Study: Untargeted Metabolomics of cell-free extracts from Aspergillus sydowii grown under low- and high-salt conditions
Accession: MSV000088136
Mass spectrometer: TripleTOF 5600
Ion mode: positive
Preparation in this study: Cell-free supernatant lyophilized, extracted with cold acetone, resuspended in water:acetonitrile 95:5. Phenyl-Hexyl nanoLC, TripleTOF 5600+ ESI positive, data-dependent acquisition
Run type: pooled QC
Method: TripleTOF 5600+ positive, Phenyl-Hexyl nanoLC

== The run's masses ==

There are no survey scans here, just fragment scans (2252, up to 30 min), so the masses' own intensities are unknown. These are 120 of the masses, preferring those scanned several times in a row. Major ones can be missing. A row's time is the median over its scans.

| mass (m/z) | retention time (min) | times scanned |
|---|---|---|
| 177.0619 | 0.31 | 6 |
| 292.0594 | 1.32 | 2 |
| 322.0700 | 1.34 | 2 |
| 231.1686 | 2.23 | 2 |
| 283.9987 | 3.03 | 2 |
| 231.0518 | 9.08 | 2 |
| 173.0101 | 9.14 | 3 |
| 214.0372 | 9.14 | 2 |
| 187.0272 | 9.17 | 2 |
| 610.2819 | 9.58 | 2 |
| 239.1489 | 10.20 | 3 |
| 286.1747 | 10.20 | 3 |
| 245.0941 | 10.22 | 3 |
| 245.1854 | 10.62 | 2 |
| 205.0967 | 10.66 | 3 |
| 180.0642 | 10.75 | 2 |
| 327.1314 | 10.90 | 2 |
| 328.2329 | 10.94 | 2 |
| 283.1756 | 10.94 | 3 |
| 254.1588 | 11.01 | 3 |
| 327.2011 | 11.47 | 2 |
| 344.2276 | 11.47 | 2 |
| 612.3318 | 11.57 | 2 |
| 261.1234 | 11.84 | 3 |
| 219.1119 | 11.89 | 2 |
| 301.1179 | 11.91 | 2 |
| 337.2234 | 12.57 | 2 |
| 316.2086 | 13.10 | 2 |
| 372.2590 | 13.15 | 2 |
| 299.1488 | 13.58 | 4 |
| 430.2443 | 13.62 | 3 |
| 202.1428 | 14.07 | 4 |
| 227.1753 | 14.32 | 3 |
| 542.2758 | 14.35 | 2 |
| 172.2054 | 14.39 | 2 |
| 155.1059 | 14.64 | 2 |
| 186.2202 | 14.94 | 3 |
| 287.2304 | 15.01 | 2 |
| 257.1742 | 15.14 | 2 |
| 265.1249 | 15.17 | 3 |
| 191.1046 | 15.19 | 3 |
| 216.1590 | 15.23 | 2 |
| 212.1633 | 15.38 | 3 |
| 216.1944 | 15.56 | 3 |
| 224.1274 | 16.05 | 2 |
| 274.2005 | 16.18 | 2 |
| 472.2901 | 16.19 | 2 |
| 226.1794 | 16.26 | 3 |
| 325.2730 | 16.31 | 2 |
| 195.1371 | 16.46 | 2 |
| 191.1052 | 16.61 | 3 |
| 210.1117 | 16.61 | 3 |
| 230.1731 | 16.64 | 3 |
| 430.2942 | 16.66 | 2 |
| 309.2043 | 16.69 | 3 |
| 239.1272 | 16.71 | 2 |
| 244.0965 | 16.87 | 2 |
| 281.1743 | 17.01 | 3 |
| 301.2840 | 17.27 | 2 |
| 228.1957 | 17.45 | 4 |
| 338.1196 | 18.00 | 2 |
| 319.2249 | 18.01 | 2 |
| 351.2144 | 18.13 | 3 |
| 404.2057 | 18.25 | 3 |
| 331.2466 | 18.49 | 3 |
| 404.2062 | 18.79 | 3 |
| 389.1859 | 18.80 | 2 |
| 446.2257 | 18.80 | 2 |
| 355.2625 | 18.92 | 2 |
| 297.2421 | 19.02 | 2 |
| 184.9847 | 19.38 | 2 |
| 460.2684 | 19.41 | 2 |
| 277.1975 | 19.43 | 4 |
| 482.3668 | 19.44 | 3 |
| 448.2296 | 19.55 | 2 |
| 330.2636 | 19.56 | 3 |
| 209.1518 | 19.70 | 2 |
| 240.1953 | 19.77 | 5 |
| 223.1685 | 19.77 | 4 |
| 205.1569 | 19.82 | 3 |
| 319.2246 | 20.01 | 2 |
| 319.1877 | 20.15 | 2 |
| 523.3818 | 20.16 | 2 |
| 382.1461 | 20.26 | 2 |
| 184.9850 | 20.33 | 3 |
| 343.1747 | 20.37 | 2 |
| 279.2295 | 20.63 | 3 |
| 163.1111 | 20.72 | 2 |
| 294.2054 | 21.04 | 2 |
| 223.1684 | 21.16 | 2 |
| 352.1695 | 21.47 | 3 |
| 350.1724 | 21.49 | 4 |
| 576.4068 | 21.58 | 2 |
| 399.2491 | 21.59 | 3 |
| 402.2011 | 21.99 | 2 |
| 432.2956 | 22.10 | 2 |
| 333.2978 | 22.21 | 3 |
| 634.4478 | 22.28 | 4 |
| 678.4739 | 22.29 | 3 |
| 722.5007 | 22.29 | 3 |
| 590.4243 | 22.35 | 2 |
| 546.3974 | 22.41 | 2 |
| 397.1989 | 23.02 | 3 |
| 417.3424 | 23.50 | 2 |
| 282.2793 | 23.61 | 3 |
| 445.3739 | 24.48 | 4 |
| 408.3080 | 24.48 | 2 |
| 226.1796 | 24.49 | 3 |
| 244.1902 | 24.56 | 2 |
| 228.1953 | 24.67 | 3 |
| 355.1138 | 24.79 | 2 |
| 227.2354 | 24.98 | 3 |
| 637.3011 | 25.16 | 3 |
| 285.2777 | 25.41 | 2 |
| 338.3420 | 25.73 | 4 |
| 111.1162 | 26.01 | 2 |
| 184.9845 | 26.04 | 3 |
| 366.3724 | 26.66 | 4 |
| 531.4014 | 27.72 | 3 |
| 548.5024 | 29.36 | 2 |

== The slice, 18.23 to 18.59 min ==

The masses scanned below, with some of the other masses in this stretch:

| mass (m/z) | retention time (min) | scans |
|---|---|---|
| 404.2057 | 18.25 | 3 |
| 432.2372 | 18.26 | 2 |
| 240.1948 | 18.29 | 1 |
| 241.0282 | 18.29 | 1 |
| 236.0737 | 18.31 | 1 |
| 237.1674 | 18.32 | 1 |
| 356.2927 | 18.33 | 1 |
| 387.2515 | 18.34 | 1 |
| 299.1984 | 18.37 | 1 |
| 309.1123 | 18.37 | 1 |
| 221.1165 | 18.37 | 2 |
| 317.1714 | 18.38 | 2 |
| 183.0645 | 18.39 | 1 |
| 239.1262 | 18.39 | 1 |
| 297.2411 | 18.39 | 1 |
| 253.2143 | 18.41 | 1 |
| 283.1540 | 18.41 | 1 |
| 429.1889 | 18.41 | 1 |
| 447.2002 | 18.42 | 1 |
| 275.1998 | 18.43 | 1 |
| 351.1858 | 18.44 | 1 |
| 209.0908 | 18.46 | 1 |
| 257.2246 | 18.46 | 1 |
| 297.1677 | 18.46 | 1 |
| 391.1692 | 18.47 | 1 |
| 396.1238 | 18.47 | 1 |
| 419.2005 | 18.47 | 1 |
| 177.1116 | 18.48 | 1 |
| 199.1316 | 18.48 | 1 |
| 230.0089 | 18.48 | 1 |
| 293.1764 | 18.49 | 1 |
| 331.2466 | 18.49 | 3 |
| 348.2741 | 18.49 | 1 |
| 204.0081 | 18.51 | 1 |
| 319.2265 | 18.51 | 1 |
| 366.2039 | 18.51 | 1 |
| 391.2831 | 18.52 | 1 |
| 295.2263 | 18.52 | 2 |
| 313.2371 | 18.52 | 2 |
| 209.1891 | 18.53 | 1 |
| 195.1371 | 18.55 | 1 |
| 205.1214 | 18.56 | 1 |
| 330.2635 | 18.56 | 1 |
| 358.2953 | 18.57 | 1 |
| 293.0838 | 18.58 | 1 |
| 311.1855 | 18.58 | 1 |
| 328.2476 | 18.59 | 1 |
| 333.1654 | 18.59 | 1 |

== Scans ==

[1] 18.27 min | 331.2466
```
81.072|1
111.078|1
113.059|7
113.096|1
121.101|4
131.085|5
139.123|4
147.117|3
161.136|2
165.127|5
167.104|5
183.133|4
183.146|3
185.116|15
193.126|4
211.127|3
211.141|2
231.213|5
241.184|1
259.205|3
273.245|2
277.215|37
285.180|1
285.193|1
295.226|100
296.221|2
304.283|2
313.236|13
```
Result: Likely formula C18H34O5 ([M+H]+, ion C18H35O5+). Class: Fatty Acyls.
Peak formulas, by exact mass: 313.236 C18H33O4+ | 295.226 C18H31O3+ | 277.215 C18H29O2+ | 185.116 C10H17O3+ | 165.127 C11H17O+ | 131.085 C10H11+ | 113.059 C6H9O2+

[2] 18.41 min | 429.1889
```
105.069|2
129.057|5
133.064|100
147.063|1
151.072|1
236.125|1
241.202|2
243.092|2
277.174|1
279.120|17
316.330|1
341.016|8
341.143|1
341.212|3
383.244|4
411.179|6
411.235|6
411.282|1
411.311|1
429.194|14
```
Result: The ion is C24H29O7+. Another ion of the same compound would help confirm this.
Peak formulas, by exact mass: 429.194 C24H29O7+ (precursor) | 411.179 C24H27O6+ | 133.064 C9H9O+

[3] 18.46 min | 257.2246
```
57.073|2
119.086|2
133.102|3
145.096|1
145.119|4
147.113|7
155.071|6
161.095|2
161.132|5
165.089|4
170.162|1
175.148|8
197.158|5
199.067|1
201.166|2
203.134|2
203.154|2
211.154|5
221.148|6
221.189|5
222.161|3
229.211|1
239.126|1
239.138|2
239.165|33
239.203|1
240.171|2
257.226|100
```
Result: Small ions: 119.086 C9H11+.

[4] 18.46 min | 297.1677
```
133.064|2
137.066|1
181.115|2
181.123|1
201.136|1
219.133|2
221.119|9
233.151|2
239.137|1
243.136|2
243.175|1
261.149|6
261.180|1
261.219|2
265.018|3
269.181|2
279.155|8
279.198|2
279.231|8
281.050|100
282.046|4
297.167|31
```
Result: Reads as siloxane background ion.

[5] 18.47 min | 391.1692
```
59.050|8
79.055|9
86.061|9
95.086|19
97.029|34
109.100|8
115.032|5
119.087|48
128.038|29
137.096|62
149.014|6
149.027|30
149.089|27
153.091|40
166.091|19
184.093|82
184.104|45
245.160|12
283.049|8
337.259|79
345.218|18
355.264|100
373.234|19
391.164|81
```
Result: Small ions: 119.087 C9H11+, 97.029 C5H5O2+, 95.086 C7H11+, 86.061 C4H8NO+, 79.055 C6H7+, 59.050 C3H7O+.

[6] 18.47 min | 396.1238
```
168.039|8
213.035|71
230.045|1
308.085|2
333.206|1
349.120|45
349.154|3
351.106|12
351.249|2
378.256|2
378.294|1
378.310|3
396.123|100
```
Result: Losses from the precursor: CH3NO to 351.106. Small ions: 168.039 C6H6N3O3+.

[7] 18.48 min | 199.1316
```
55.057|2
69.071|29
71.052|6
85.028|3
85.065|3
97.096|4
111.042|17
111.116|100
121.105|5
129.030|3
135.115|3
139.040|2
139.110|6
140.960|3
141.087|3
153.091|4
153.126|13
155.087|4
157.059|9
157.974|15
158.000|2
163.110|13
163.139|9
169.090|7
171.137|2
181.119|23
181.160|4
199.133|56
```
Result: Candidate ion formulas, none certain: C11H19O3+ 0.87. Assuming C11H19O3+: fragments: 153.126 C10H17O+, 153.091 C9H13O2+, 111.116 C8H15+, 69.071 C5H9+. Losses from the precursor: CH2O2 to 153.126.

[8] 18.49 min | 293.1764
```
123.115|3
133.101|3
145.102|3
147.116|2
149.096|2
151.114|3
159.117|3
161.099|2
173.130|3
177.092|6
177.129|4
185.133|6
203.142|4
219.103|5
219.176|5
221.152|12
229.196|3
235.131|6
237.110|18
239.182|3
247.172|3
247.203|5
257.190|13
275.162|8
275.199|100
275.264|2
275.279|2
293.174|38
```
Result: Ion formula probably C17H25O4+. A better scan would help confirm this. Much of the strong signal is not assigned to this ion.

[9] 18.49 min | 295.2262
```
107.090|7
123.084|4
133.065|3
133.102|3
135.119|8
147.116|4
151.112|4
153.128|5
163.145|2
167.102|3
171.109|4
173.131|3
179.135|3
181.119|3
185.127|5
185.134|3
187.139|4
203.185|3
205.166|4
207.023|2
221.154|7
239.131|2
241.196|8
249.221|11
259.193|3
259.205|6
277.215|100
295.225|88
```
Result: Likely formula C18H30O3 ([M+H]+, ion C18H31O3+).
Peak formulas, by exact mass: 295.225 C18H31O3+ (precursor) | 277.215 C18H29O2+ | 259.205 C18H27O+ | 249.221 C17H29O+ | 241.196 C18H25+ | 221.154 C14H21O2+ | 153.128 C10H17O+ | 147.116 C11H15+

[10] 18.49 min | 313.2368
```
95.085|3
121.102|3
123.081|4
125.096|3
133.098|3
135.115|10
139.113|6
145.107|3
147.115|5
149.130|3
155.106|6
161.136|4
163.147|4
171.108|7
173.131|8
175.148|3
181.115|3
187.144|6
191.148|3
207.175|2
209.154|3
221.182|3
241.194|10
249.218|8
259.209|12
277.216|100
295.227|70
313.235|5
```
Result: Ion formula probably C18H33O4+. A better scan would help confirm this.
Peak formulas, by exact mass: 313.235 C18H33O4+ (precursor) | 295.227 C18H31O3+ | 277.216 C18H29O2+ | 241.194 C18H25+ | 155.106 C9H15O2+

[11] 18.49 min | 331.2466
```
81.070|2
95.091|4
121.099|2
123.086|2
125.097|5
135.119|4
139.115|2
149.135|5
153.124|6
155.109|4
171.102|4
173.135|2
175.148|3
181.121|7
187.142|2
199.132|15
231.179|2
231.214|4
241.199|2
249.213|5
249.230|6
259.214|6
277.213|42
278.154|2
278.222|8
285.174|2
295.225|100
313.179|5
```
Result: Ion formula probably C18H35O5+.
Peak formulas, by exact mass: 295.225 C18H31O3+ | 199.132 C11H19O3+ | 181.121 C11H17O2+ | 125.097 C8H13O+

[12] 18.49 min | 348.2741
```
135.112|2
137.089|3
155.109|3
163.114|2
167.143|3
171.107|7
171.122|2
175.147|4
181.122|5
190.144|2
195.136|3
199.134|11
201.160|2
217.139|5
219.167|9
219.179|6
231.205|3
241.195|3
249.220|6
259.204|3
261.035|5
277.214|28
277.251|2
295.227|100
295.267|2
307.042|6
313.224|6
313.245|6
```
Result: This mass peaks at the same time as that of scan 1, and the two masses fit one molecule, C18H34O5, as [M+H]+ there and [M+NH4]+ here. That would make the ion C18H38NO5+.
Peak formulas, by exact mass: 295.227 C18H31O3+ | 277.214 C18H29O2+ | 249.220 C17H29O+ | 181.122 C11H17O2+ | 175.147 C13H19+

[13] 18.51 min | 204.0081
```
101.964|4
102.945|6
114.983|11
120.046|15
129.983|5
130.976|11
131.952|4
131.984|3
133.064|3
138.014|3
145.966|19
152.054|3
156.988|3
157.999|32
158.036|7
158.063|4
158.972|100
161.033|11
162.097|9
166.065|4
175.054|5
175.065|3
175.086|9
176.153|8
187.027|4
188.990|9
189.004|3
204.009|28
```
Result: Reads as inorganic or metal-containing ion. A better scan would help confirm this.

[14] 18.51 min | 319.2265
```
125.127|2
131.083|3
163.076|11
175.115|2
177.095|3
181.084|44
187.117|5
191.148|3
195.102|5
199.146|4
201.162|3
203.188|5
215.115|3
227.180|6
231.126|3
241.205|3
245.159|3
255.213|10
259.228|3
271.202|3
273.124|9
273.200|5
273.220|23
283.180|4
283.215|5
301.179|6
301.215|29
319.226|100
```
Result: Likely formula C20H30O3 ([M+H]+, ion C20H31O3+).
Peak formulas, by exact mass: 319.226 C20H31O3+ (precursor) | 301.215 C20H29O2+ | 273.220 C19H29O+ | 255.213 C19H27+ | 227.180 C17H23+ | 195.102 C11H15O3+ | 163.076 C10H11O2+

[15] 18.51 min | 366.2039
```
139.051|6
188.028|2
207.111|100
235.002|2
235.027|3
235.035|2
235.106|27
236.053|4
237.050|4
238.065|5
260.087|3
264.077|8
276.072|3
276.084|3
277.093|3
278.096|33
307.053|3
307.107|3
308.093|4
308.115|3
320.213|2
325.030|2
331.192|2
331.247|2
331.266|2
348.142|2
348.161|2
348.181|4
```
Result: Ion formula probably C18H33KNO4+. Another ion of the same compound would help confirm this. Much of the strong signal is not assigned to this ion.

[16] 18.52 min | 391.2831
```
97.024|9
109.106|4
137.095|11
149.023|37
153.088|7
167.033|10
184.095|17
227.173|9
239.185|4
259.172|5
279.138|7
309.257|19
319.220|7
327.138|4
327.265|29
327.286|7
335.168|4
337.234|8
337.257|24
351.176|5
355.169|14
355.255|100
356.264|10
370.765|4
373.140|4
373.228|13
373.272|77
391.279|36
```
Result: Likely formula C24H38O4 ([M+H]+, ion C24H39O4+). Class: Steroids and steroid derivatives.
Peak formulas, by exact mass: 373.272 C24H37O3+ | 327.265 C23H35O+ | 309.257 C23H33+ | 167.033 C8H7O4+ | 149.023 C8H5O3+ | 137.095 C9H13O+
Ranked candidates for C24H38O4 [M+H]+: 12-Ketolithocholic acid, CC(CCC(=O)O)C1CCC2C3CCC4CC(O)CCC4(C)C3CC(=O)C12C, p=0.07 | 3beta-Hydroxy-11-oxo-5beta-cholan-24-oic Acid, CC(CCC(=O)O)C1CCC2C3CCC4CC(O)CCC4(C)C3C(=O)CC12C, p=0.05 | other, p=0.88

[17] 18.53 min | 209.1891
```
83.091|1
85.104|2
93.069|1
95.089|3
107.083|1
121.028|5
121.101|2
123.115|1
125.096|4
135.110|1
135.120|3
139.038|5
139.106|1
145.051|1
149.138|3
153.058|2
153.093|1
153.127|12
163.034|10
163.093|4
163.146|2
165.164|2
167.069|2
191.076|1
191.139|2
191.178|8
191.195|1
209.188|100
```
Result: Likely formula C14H24O ([M+H]+, ion C14H25O+).

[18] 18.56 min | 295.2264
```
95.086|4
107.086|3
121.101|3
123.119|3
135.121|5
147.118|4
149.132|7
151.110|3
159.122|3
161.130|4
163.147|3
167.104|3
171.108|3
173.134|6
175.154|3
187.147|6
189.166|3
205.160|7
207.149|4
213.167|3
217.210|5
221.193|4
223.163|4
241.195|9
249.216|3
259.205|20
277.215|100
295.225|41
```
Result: Likely formula C18H30O3 ([M+H]+, ion C18H31O3+).
Peak formulas, by exact mass: 295.225 C18H31O3+ (precursor) | 277.215 C18H29O2+ | 259.205 C18H27O+ | 241.195 C18H25+ | 205.160 C14H21O+ | 149.132 C11H17+

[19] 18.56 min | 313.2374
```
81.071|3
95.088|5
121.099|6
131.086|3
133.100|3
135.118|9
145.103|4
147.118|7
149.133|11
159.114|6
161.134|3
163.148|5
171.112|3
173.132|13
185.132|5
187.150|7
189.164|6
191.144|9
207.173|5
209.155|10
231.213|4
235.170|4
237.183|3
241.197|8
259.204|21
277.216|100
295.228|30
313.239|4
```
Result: The ion is C18H33O4+.
Peak formulas, by exact mass: 313.239 C18H33O4+ (precursor) | 295.228 C18H31O3+ | 277.216 C18H29O2+ | 259.204 C18H27O+ | 241.197 C18H25+ | 235.170 C15H23O2+ | 209.155 C13H21O2+ | 207.173 C14H23O+ | 163.148 C12H19+ | 149.133 C11H17+ | 147.118 C11H15+ | 135.118 C10H15+

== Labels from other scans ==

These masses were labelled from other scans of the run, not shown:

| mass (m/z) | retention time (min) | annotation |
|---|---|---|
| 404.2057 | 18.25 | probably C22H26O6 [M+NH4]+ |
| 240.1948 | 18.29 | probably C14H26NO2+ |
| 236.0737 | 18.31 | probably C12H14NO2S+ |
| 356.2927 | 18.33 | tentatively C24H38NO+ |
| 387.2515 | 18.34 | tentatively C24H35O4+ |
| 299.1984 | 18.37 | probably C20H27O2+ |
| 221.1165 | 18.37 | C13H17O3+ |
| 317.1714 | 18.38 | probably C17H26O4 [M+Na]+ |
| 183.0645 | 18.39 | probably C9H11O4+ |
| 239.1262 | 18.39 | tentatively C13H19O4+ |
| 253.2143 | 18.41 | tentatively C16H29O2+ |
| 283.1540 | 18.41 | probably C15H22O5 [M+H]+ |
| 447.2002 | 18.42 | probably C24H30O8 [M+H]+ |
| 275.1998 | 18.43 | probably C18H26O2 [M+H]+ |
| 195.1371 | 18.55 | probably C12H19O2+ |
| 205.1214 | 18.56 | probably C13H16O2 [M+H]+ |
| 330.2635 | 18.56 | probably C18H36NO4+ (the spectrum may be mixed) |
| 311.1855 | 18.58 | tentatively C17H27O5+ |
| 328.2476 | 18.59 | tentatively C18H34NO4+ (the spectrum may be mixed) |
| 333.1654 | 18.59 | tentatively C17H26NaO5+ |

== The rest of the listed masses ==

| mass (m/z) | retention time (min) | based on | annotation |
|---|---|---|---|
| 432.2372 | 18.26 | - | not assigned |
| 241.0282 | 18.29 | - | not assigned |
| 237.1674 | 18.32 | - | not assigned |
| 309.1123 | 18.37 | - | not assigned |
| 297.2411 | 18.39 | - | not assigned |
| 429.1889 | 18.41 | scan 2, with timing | probably [M+H-H2O]+ of the molecule that gives 447.2002 (C24H30O8) |
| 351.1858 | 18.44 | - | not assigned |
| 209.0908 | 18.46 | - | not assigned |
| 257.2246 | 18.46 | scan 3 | not assigned |
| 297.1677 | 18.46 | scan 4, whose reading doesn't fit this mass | not assigned |
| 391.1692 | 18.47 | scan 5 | not assigned |
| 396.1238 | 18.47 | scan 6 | not assigned |
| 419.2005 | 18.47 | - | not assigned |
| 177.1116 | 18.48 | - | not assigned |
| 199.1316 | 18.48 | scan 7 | not assigned |
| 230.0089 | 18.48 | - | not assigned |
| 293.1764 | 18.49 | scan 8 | tentatively C17H25O4+ (the spectrum may be mixed) |
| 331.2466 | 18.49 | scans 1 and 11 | probably C18H34O5 [M+H]+ |
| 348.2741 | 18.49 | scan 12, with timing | probably [M+NH4]+ of the molecule that gives 331.2466 (C18H34O5) |
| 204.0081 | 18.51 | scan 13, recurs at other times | probably an inorganic or metal-containing ion (perhaps background, or a peak's tail) |
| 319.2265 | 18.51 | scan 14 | probably C20H30O3 [M+H]+ |
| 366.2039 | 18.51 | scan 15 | tentatively C18H33KNO4+ (the spectrum may be mixed) |
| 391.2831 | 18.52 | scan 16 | probably C24H38O4 [M+H]+ |
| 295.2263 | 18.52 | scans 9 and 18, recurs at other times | probably C18H30O3 [M+H]+ (perhaps background, or a peak's tail) |
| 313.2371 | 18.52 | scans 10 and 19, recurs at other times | tentatively C18H33O4+ (perhaps background, or a peak's tail) |
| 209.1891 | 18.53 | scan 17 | probably C14H24O [M+H]+ |
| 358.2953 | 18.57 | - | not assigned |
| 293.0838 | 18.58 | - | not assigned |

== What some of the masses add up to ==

- At 18.42 min, 2 masses probably come from one molecule, C24H30O8: 447.2002 [M+H]+ and 429.1889 [M+H-H2O]+.
- At 18.49 min, 2 masses probably come from one molecule, C18H34O5: 331.2466 [M+H]+ and 348.2741 [M+NH4]+.